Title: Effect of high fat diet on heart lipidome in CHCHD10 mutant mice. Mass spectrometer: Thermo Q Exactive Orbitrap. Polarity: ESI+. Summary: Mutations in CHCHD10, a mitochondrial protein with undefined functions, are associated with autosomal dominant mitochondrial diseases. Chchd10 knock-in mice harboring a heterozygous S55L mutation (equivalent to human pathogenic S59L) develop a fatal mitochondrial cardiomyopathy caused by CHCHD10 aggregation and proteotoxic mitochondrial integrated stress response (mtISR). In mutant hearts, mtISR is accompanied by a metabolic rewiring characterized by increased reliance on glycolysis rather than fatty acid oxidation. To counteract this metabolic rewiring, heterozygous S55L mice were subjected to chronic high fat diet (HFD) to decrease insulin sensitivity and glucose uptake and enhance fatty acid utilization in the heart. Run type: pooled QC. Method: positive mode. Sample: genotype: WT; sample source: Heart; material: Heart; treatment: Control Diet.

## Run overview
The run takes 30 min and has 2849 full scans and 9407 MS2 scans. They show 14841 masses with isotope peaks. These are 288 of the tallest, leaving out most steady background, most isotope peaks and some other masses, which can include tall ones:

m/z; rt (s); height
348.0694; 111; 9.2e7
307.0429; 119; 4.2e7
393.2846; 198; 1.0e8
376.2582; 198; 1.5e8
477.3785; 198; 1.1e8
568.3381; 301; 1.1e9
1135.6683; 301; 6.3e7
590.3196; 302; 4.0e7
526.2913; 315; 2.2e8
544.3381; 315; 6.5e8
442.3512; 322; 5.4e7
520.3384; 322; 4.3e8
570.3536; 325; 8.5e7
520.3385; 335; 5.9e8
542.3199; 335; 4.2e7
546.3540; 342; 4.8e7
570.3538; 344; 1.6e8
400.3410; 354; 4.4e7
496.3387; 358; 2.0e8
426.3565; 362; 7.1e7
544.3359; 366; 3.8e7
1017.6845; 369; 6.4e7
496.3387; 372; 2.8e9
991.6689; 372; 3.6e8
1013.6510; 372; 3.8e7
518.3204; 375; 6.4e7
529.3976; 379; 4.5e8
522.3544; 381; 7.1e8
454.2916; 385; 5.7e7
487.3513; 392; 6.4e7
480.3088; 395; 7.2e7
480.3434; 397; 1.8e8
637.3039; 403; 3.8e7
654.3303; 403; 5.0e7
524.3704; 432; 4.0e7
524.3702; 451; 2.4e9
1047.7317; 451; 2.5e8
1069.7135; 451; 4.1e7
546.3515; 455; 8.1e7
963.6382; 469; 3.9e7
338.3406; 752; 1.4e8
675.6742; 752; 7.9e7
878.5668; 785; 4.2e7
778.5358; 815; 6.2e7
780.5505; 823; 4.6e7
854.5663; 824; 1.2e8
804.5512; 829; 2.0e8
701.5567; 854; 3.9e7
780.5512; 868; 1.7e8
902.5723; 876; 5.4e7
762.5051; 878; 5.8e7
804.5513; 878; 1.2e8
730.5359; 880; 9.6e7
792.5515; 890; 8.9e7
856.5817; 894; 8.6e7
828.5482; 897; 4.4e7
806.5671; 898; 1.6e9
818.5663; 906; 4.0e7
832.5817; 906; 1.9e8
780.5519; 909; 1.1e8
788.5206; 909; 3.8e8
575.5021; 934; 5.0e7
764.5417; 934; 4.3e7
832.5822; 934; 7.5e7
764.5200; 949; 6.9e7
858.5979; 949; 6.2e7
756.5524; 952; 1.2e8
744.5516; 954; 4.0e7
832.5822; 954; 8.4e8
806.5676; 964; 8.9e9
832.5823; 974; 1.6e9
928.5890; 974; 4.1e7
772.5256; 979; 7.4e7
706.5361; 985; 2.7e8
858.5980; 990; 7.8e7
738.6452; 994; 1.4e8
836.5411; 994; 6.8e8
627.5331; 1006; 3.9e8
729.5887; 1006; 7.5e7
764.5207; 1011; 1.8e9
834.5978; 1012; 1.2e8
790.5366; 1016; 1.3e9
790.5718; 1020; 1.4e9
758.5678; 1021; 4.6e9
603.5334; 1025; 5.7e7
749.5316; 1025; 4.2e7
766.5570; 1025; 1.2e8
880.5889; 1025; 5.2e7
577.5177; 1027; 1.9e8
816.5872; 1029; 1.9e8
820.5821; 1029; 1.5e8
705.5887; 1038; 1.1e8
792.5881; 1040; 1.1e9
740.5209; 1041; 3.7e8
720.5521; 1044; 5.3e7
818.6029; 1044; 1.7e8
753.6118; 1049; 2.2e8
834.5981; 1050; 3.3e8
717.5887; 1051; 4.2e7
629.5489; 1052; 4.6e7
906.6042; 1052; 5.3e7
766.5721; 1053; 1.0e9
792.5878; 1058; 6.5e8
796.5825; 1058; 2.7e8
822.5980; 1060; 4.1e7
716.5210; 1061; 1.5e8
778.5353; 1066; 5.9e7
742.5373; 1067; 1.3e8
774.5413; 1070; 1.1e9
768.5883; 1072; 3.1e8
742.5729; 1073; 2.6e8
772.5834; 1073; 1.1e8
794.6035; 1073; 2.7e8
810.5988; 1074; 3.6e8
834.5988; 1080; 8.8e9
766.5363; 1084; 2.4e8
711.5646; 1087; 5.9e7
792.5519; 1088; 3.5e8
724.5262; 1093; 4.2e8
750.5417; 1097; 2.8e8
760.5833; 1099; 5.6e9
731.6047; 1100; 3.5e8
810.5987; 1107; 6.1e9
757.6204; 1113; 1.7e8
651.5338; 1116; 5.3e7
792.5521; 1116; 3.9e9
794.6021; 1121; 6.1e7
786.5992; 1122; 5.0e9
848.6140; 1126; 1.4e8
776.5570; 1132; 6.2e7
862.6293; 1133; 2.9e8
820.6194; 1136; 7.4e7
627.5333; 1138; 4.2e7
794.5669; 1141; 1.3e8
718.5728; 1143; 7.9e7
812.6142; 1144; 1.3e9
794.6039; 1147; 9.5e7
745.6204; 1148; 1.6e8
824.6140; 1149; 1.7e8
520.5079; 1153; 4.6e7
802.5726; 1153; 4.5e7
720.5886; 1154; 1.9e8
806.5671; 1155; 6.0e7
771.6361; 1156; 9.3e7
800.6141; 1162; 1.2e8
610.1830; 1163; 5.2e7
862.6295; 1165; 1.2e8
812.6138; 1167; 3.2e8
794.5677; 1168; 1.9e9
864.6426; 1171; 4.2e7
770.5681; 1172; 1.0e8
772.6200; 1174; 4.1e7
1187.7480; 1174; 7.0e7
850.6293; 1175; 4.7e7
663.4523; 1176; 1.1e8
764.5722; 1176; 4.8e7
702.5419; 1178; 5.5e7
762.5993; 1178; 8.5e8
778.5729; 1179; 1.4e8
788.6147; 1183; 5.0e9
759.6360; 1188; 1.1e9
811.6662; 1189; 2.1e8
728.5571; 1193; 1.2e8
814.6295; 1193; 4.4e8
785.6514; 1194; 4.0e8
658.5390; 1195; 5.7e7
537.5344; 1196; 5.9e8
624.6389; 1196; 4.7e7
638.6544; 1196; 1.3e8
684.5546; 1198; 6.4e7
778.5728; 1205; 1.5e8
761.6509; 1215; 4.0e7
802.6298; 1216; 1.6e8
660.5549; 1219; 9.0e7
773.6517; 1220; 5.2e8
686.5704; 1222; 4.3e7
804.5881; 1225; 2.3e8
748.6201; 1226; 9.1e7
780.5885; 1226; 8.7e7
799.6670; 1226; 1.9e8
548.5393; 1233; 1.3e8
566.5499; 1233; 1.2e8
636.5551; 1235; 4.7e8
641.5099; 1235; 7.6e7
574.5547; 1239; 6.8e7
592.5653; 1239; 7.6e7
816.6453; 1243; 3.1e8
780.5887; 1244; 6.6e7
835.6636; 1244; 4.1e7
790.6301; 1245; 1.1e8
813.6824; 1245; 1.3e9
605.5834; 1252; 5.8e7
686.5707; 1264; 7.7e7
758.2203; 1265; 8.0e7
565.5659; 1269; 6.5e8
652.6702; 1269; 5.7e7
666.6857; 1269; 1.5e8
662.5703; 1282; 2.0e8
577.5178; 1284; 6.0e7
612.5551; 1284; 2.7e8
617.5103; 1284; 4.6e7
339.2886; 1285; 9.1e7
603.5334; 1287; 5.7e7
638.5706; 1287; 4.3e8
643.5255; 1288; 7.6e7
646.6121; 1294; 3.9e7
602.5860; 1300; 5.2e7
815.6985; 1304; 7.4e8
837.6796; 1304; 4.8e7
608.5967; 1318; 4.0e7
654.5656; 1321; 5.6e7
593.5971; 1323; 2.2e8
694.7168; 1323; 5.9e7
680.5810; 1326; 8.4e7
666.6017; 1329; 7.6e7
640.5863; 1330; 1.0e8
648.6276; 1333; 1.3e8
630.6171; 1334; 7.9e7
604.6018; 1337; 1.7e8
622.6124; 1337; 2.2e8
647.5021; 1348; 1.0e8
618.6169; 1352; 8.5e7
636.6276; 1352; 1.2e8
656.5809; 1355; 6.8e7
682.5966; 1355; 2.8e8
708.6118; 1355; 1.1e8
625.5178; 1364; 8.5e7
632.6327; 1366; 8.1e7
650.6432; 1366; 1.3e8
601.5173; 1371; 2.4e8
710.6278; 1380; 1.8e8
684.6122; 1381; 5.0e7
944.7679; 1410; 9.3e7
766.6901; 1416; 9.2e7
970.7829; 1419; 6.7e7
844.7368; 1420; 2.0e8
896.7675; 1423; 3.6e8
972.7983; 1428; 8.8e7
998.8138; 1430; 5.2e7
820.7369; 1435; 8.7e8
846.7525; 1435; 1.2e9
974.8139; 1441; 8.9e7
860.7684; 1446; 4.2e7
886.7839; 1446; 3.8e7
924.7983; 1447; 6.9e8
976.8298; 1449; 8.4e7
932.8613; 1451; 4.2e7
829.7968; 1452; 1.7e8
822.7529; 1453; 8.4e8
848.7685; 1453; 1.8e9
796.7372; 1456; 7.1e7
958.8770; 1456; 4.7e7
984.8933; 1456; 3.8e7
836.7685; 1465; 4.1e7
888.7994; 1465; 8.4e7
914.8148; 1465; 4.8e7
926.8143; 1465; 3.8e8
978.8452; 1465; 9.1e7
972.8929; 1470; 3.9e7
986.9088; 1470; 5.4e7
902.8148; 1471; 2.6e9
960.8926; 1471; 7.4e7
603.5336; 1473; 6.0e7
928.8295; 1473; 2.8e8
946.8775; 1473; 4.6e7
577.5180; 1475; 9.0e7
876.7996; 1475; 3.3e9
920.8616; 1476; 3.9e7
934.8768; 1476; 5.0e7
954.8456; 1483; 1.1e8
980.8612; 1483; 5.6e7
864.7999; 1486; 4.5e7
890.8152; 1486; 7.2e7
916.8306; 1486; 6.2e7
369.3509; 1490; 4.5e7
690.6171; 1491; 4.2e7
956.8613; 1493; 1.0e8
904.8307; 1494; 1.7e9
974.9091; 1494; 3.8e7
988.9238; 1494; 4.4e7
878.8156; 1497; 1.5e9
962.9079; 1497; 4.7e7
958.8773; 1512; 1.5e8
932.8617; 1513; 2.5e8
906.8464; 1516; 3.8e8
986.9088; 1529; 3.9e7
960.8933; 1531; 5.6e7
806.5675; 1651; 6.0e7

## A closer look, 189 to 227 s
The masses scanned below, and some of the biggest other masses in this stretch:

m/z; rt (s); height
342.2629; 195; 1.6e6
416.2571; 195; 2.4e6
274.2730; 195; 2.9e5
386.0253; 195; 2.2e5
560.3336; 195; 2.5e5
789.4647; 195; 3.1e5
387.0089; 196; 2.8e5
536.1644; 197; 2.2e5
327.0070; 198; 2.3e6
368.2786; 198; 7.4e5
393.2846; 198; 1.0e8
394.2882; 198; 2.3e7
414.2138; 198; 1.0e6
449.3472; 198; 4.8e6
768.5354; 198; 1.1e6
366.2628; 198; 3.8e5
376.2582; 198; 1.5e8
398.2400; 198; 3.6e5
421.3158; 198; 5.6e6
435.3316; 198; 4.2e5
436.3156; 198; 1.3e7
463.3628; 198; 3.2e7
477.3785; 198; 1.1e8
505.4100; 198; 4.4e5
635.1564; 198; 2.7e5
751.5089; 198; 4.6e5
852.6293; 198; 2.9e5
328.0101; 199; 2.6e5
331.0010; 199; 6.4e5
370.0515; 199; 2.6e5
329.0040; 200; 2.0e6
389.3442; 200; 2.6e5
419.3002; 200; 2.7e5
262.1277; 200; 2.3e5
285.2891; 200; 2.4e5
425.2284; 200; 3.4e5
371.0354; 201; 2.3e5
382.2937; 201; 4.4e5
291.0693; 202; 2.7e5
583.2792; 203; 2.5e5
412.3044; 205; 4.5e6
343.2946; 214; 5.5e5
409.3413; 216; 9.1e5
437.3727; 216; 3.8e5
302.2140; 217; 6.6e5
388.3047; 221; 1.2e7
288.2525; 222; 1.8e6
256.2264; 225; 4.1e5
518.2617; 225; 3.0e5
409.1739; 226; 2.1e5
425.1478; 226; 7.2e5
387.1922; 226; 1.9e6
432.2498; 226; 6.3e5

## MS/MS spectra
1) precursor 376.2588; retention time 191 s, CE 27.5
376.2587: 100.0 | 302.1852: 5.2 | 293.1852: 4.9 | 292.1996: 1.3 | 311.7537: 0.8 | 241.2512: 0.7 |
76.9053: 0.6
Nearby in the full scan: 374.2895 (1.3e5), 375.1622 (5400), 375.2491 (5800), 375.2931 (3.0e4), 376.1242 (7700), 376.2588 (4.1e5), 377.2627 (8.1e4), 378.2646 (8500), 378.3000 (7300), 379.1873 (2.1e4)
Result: Tentatively CC(C)(C)C(=O)Nc1cc(NC(=O)C(C)(C)C)cc(NC(=O)C(C)(C)C)c1 or a related isomer (C21H33N3O3, [M+H]+).
Ranked candidates for C21H33N3O3 [M+H]+:
CC(C)(C)C(=O)Nc1cc(NC(=O)C(C)(C)C)cc(NC(=O)C(C)(C)C)c1: 0.33
N-[3,5-bis(2-methylbutanoylamino)phenyl]-2-methylbutanamide, CCC(C)C(=O)Nc1cc(NC(=O)C(C)CC)cc(NC(=O)C(C)CC)c1: 0.10
CC(C)(C)C(=O)Nc1ccc(NC(=O)C(C)(C)C)c(NC(=O)C(C)(C)C)c1: 0.03
none of these: 0.54
Assigned peaks:
293.1852 = C16H25N2O3+
302.1852 = C17H24N3O2+
376.2587 = C21H34N3O3+ (precursor)

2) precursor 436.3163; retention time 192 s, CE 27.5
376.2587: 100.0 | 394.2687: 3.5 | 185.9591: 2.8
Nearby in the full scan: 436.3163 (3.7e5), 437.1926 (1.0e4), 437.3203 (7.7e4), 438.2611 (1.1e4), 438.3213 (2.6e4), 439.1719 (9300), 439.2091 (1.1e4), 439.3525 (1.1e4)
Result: Best ion formula, uncertain: C24H42N3O4+.
Assigned peaks:
376.2587 = C21H34N3O3+

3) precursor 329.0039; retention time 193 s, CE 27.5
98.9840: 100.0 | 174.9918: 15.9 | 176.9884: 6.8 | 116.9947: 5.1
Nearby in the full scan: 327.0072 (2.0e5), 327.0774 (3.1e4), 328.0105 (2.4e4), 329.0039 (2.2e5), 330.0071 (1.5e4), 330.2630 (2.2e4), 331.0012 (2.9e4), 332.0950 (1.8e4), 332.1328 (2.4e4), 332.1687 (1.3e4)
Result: Best ion formula, uncertain: C9H19Cl3O4P+. The selected precursor is its M+2 isotope peak.

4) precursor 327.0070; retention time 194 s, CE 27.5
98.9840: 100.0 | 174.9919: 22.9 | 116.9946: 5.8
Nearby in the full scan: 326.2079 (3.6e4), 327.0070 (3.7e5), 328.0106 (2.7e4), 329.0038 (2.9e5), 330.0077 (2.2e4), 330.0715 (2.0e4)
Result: Best ion formula, uncertain: C9H19Cl3O4P+.
Ranked candidates for C9H18Cl3O4P [M+H]+:
Tris(2-chloropropyl) phosphate, CC(Cl)COP(=O)(OCC(C)Cl)OCC(C)Cl: 0.33
Tris(1-chloro-2-propyl)phosphate, CC(CCl)OP(=O)(OC(C)CCl)OC(C)CCl: 0.17
bis(1-chloropropan-2-yl) 2-chloropropyl phosphate, CC(Cl)COP(=O)(OC(C)CCl)OC(C)CCl: 0.06
1-chloropropan-2-yl bis(2-chloropropyl) phosphate, CC(Cl)COP(=O)(OCC(C)Cl)OC(C)CCl: 0.04
Tris(3-chloropropyl) phosphate, O=P(OCCCCl)(OCCCCl)OCCCCl: 0.04
none of these: 0.36

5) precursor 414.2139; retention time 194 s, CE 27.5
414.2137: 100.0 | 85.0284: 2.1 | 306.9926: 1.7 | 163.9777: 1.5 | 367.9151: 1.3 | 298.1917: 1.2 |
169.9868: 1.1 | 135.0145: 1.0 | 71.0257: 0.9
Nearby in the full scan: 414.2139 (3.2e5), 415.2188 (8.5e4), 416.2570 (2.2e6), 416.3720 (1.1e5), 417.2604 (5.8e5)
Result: Elutes with scan 1, and together they fit one molecule, C21H33N3O3, as [M+H]+ there and [M+K]+ here. So this ion is probably C21H33KN3O3+.

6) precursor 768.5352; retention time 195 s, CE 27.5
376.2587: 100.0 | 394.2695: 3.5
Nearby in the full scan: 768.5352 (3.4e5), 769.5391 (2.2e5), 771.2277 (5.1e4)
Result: Comes out with scan 1, and together they fit one molecule, C21H33N3O3, as [M+H]+ there and [2M+NH4]+ here. The ion is then C42H70N7O6+.
Assigned peaks:
376.2587 = C21H34N3O3+

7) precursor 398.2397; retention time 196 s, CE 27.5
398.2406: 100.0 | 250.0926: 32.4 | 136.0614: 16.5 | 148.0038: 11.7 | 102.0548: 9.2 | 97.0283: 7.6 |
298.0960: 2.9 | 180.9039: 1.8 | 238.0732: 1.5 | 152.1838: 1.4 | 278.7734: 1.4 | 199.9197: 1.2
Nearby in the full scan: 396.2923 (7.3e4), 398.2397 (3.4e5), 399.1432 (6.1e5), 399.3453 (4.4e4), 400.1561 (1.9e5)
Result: Elutes with scan 1, and together they fit one molecule, C21H33N3O3, as [M+H]+ there and [M+Na]+ here. From this scan alone: By mass alone: 136.0614 C5H6N5+, 102.0548 C4H8NO2+, 97.0283 C5H5O2+. No formula scored well. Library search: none.

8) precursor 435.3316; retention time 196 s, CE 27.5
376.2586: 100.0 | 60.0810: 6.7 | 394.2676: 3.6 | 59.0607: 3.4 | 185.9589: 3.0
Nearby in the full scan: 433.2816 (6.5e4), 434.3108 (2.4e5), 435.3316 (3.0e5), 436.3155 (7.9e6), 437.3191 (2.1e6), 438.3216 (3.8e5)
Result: Neutral losses: C3H9N to 376.2586. By mass alone: 60.0810 C3H10N+. Tentative formulas, best first: C24H43N4O3+ 0.46. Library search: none.

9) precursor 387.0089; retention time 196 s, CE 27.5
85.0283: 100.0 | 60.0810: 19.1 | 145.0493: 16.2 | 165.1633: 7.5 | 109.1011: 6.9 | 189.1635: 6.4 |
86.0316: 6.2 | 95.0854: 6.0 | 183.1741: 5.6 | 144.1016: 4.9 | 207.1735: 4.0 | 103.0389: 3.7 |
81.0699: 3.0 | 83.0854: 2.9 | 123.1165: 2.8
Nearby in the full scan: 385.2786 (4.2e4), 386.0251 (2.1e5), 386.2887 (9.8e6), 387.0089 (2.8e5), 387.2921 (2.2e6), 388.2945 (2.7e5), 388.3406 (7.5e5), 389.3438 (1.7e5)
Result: By mass alone: 165.1633 C12H21+, 145.0493 C6H9O4+, 109.1011 C8H13+, 95.0854 C7H11+, 85.0283 C4H5O2+, 60.0810 C3H10N+. Tentative formulas, best first: C8H13N4O10P2+ 0.17. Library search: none. The spectrum may be mixed.

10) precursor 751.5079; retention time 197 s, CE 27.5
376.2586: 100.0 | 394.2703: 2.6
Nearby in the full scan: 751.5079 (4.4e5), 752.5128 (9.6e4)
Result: Elutes with scan 1, and together they fit one molecule, C21H33N3O3, as [M+H]+ there and [2M+H]+ here. From this scan alone: The ion at 376.2586 would be the monomer if this is a proton-bound dimer. No formula scored well. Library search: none.

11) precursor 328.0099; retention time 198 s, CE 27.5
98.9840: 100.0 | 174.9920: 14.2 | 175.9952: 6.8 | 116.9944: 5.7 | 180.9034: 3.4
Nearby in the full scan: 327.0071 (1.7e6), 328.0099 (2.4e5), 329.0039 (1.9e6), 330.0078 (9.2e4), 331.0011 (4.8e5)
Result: Best ion formula, uncertain: C9H19Cl3O4P+. The selected precursor is its M+1 isotope peak.

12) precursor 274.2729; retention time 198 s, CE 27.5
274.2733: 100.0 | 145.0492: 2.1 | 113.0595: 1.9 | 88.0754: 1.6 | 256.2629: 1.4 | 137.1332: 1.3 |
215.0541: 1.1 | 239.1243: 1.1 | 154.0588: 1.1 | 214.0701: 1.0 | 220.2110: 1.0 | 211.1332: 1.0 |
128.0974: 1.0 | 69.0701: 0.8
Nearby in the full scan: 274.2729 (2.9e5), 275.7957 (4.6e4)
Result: The ion is C16H36NO2+. A better scan would help confirm this.

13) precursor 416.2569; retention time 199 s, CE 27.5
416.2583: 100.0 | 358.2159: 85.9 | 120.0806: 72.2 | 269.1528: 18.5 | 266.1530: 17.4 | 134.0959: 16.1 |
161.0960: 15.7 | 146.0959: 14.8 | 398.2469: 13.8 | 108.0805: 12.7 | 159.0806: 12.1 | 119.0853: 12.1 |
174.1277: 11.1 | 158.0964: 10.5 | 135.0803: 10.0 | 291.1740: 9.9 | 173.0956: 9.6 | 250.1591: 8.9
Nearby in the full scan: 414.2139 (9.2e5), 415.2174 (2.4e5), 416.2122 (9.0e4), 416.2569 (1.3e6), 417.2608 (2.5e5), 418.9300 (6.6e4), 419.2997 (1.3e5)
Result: Ion C28H34NO2+, likely [M+H]+ of C28H33NO2; structure open. Class: Steroids and steroid derivatives.
Ranked candidates for C28H33NO2 [M+H]+:
Metapristone, CC#CC1(O)CCC2C3CCC4=CC(=O)CCC4=C3C(c3ccc(NC)cc3)CC21C: 0.57
none of these: 0.43
Assigned peaks:
108.0805 = C7H10N+
119.0853 = C9H11+
120.0806 = C8H10N+
134.0959 = C9H12N+
135.0803 = C9H11O+
146.0959 = C10H12N+
158.0964 = C11H12N+
159.0806 = C11H11O+
161.0960 = C11H13O+
173.0956 = C12H13O+
174.1277 = C12H16N+
250.1591 = C18H20N+
266.1530 = C18H20NO+
269.1528 = C18H21O2+
291.1740 = C21H23O+
358.2159 = C25H28NO+
398.2469 = C28H32NO+
416.2583 = C28H34NO2+ (precursor)

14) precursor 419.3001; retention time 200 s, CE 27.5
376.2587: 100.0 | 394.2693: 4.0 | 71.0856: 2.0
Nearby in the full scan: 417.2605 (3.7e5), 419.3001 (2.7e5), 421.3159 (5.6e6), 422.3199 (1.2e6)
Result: Tentative formulas, best first: C23H39N4O3+ 0.32. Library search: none.

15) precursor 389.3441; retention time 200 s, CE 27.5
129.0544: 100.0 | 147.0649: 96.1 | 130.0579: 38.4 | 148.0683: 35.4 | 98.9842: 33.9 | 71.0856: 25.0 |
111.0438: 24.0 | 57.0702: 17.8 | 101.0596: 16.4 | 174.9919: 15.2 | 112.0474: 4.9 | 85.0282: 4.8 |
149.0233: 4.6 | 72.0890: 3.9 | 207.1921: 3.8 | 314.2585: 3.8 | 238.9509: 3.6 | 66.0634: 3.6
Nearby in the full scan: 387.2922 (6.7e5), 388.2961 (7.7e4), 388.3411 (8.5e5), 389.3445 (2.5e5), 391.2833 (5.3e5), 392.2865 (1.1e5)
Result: [M+NH4]+ of C22H42O4, probably Di(2-ethylhexyl) adipate, CCCCC(CC)COC(=O)CCCCC(=O)OCC(CC)CCCC. The selected precursor is its M+1 isotope peak.

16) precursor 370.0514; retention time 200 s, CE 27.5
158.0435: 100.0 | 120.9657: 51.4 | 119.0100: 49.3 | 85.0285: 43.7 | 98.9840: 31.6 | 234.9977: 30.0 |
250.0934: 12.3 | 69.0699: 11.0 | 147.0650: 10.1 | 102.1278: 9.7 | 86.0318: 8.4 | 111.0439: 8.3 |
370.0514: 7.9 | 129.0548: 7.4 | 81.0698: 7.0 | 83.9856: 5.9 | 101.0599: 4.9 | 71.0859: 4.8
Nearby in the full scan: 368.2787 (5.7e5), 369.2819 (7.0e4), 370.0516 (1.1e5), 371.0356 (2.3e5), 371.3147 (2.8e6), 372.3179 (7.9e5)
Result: [M+Na]+ of C10H14N5O7P; probably adenosine 5'-monophosphate, Nc1ncnc2c1ncn2C1OC(COP(=O)(O)O)C(O)C1O or a near isomer. Class: Purine nucleotides.
Ranked candidates for C10H14N5O7P [M+Na]+:
adenosine 5'-monophosphate, Nc1ncnc2c1ncn2C1OC(COP(=O)(O)O)C(O)C1O: 0.32
3'-AMP, Nc1ncnc2c1ncn2C1OC(CO)C(OP(=O)(O)O)C1O: 0.03
none of these: 0.65
Assigned peaks:
69.0699 = C5H9+
71.0859 = C5H11+
81.0698 = C6H9+
85.0285 = C4H5O2+
101.0599 = C5H9O2+
111.0439 = C6H7O2+
119.0100 = C5H4NaO2+
158.0435 = C5H5N5Na+
370.0514 = C10H14N5NaO7P+ (precursor)

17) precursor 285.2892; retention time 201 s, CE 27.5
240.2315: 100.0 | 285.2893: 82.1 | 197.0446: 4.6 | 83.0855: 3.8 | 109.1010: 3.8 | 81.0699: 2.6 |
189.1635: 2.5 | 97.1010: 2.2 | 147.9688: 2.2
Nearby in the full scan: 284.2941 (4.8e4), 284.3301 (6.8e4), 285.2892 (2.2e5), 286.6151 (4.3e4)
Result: [M+H]+ of C17H36N2O; probably N-[3-(Dimethylamino)propyl]dodecanamide, CCCCCCCCCCCC(=O)NCCCN(C)C or a near isomer. Class: Fatty Acyls.
Assigned peaks:
240.2315 = C15H30NO+
285.2893 = C17H37N2O+ (precursor)

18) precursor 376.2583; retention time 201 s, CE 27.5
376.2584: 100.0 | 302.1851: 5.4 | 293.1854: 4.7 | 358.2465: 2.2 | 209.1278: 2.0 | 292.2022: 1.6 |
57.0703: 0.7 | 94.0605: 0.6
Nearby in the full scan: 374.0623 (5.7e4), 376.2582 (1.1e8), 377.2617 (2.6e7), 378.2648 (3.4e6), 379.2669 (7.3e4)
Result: [M+H]+ of C21H33N3O3, probably CC(C)(C)C(=O)Nc1cc(NC(=O)C(C)(C)C)cc(NC(=O)C(C)(C)C)c1. Class: Benzene and substituted derivatives.
Ranked candidates for C21H33N3O3 [M+H]+:
CC(C)(C)C(=O)Nc1cc(NC(=O)C(C)(C)C)cc(NC(=O)C(C)(C)C)c1: 0.76
none of these: 0.24
Assigned peaks:
57.0703 = C4H9+
209.1278 = C11H17N2O2+
292.2022 = C16H26N3O2+
293.1854 = C16H25N2O3+
302.1851 = C17H24N3O2+
376.2584 = C21H34N3O3+ (precursor)

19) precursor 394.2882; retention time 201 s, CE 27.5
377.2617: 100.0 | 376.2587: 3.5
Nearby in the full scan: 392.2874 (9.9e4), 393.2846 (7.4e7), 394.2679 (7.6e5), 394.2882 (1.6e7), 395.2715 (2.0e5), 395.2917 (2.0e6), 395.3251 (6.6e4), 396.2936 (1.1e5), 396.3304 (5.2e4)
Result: The ion is C21H37N4O3+. The selected precursor is its M+1 isotope peak.

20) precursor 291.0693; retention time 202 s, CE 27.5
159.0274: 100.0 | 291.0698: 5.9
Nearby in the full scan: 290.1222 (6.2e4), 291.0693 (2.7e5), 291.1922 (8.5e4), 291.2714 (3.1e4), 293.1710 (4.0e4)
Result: Ion C10H12N4NaO5+, likely [M+Na]+ of C10H12N4O5; structure open.
Ranked candidates for C10H12N4O5 [M+Na]+:
Inosine, O=c1nc[nH]c2c1ncn2C1OC(CO)C(O)C1O: 0.49
none of these: 0.51
Assigned peaks:
159.0274 = C5H4N4NaO+
291.0698 = C10H12N4NaO5+ (precursor)

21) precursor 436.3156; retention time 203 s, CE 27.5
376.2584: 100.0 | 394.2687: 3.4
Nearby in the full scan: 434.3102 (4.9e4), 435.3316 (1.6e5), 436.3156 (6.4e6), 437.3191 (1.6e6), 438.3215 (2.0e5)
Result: Tentative formulas, best first: C24H42N3O4+ 0.88. If right, neutral C24H41N3O4, [M+H]+. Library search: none.

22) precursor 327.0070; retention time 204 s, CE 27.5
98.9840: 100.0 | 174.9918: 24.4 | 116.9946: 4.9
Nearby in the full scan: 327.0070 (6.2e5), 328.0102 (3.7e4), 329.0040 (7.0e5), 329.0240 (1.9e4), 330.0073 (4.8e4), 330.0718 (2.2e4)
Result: Best ion formula, uncertain: C9H19Cl3O4P+.
Ranked candidates for C9H18Cl3O4P [M+H]+:
Tris(2-chloropropyl) phosphate, CC(Cl)COP(=O)(OCC(C)Cl)OCC(C)Cl: 0.33
Tris(1-chloro-2-propyl)phosphate, CC(CCl)OP(=O)(OC(C)CCl)OC(C)CCl: 0.17
bis(1-chloropropan-2-yl) 2-chloropropyl phosphate, CC(Cl)COP(=O)(OC(C)CCl)OC(C)CCl: 0.06
1-chloropropan-2-yl bis(2-chloropropyl) phosphate, CC(Cl)COP(=O)(OCC(C)Cl)OC(C)CCl: 0.04
Tris(3-chloropropyl) phosphate, O=P(OCCCCl)(OCCCCl)OCCCCl: 0.04
none of these: 0.36

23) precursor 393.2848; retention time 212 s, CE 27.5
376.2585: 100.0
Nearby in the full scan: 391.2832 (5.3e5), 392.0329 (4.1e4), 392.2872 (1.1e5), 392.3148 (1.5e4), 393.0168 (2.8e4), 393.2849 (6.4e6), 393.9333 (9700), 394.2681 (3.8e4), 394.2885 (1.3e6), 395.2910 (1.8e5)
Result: Elutes with scan 18, and together they fit one molecule, C21H33N3O3, as [M+H]+ there and [M+NH4]+ here. That would make the ion C21H37N4O3+.
Assigned peaks:
376.2585 = C21H34N3O3+

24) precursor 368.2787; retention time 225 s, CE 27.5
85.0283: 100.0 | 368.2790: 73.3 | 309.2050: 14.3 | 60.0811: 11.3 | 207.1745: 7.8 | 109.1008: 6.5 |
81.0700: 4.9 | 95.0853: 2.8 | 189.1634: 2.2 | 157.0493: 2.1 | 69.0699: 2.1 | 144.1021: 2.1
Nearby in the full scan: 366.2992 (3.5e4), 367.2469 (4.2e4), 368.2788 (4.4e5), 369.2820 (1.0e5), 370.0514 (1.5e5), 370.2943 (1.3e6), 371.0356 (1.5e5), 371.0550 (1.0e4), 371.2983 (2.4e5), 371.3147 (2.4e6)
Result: Fragments are those of a acylcarnitine. Mass fits CAR 14:2, C21H37NO4, as [M+H]+.
Assigned peaks:
60.0811 = C3H10N+
81.0700 = C6H9+
85.0283 = C4H5O2+
109.1008 = C8H13+
207.1745 = C14H23O+
309.2050 = C18H29O4+
368.2790 = C21H38NO4+ (precursor)

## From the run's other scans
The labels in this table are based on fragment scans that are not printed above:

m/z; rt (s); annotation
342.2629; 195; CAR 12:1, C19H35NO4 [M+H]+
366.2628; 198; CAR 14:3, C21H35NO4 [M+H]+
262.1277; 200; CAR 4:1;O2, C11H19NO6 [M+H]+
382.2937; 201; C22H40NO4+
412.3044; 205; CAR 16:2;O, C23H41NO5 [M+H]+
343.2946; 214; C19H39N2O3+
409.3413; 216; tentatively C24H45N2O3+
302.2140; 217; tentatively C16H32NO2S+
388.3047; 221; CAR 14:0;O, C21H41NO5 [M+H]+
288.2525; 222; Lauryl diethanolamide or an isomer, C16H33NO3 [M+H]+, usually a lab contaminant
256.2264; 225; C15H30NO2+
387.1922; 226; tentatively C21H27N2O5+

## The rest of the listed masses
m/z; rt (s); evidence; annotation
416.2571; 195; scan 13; probably C28H33NO2 [M+H]+
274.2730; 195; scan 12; probably C16H36NO2+
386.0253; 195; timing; probably [M+K]+ of the molecule that gives 370.0515 (likely adenosine 5'-monophosphate or an isomer)
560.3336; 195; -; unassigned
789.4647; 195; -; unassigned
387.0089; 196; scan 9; unassigned
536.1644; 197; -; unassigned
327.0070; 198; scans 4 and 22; tentatively C9H19Cl3O4P+
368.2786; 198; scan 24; CAR 14:2, C21H37NO4 [M+H]+
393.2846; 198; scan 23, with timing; probably [M+NH4]+ of the molecule that gives 376.2582 (C21H33N3O3), usually a lab contaminant
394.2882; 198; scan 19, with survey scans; probably an isotope peak of 393.2846
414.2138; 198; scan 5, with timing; probably [M+K]+ of the molecule that gives 376.2582 (C21H33N3O3), usually a lab contaminant
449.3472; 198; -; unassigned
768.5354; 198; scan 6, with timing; probably [2M+NH4]+ of the molecule that gives 376.2582 (C21H33N3O3), usually a lab contaminant
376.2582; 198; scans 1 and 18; likely CC(C)(C)C(=O)Nc1cc(NC(=O)C(C)(C)C)cc(NC(=O)C(C)(C)C)c1, C21H33N3O3 [M+H]+, usually a lab contaminant
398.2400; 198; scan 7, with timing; probably [M+Na]+ of the molecule that gives 376.2582 (C21H33N3O3), usually a lab contaminant
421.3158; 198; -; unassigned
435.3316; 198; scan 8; unassigned
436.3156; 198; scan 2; tentatively C24H42N3O4+
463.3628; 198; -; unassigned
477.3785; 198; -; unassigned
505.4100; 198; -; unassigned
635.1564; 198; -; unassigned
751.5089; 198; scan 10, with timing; probably [2M+H]+ of the molecule that gives 376.2582 (C21H33N3O3), usually a lab contaminant
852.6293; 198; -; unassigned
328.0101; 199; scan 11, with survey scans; probably an isotope peak of 327.0070
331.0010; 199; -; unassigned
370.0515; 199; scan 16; likely adenosine 5'-monophosphate or an isomer, C10H14N5O7P [M+Na]+
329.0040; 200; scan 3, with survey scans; probably an isotope peak of 327.0070
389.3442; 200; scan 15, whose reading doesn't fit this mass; unassigned
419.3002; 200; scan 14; unassigned
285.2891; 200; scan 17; likely N-[3-(Dimethylamino)propyl]dodecanamide or an isomer, C17H36N2O [M+H]+, usually a lab contaminant
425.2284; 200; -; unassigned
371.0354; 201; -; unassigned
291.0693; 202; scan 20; probably C10H12N4O5 [M+Na]+
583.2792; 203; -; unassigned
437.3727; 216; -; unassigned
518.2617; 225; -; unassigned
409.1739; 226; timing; probably [M+Na]+ of the molecule that gives 387.1922 (tentatively C21H26N2O5)
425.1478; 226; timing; probably [M+K]+ of the molecule that gives 387.1922 (tentatively C21H26N2O5)
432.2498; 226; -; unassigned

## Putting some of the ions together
- At 198 s, 6 masses probably come from one molecule, likely CC(C)(C)C(=O)Nc1cc(NC(=O)C(C)(C)C)cc(NC(=O)C(C)(C)C)c1 (C21H33N3O3), usually a lab contaminant: 376.2582 [M+H]+, 398.2400 [M+Na]+, 393.2846 [M+NH4]+, 414.2138 [M+K]+, 751.5089 [2M+H]+ and 768.5354 [2M+NH4]+.
- At 199 s, 2 masses probably come from one molecule, likely adenosine 5'-monophosphate or an isomer (C10H14N5O7P): 370.0515 [M+Na]+ and 386.0253 [M+K]+.
- At 226 s, 3 masses probably come from one molecule, C21H26N2O5: 387.1922 [M+H]+, 409.1739 [M+Na]+ and 425.1478 [M+K]+.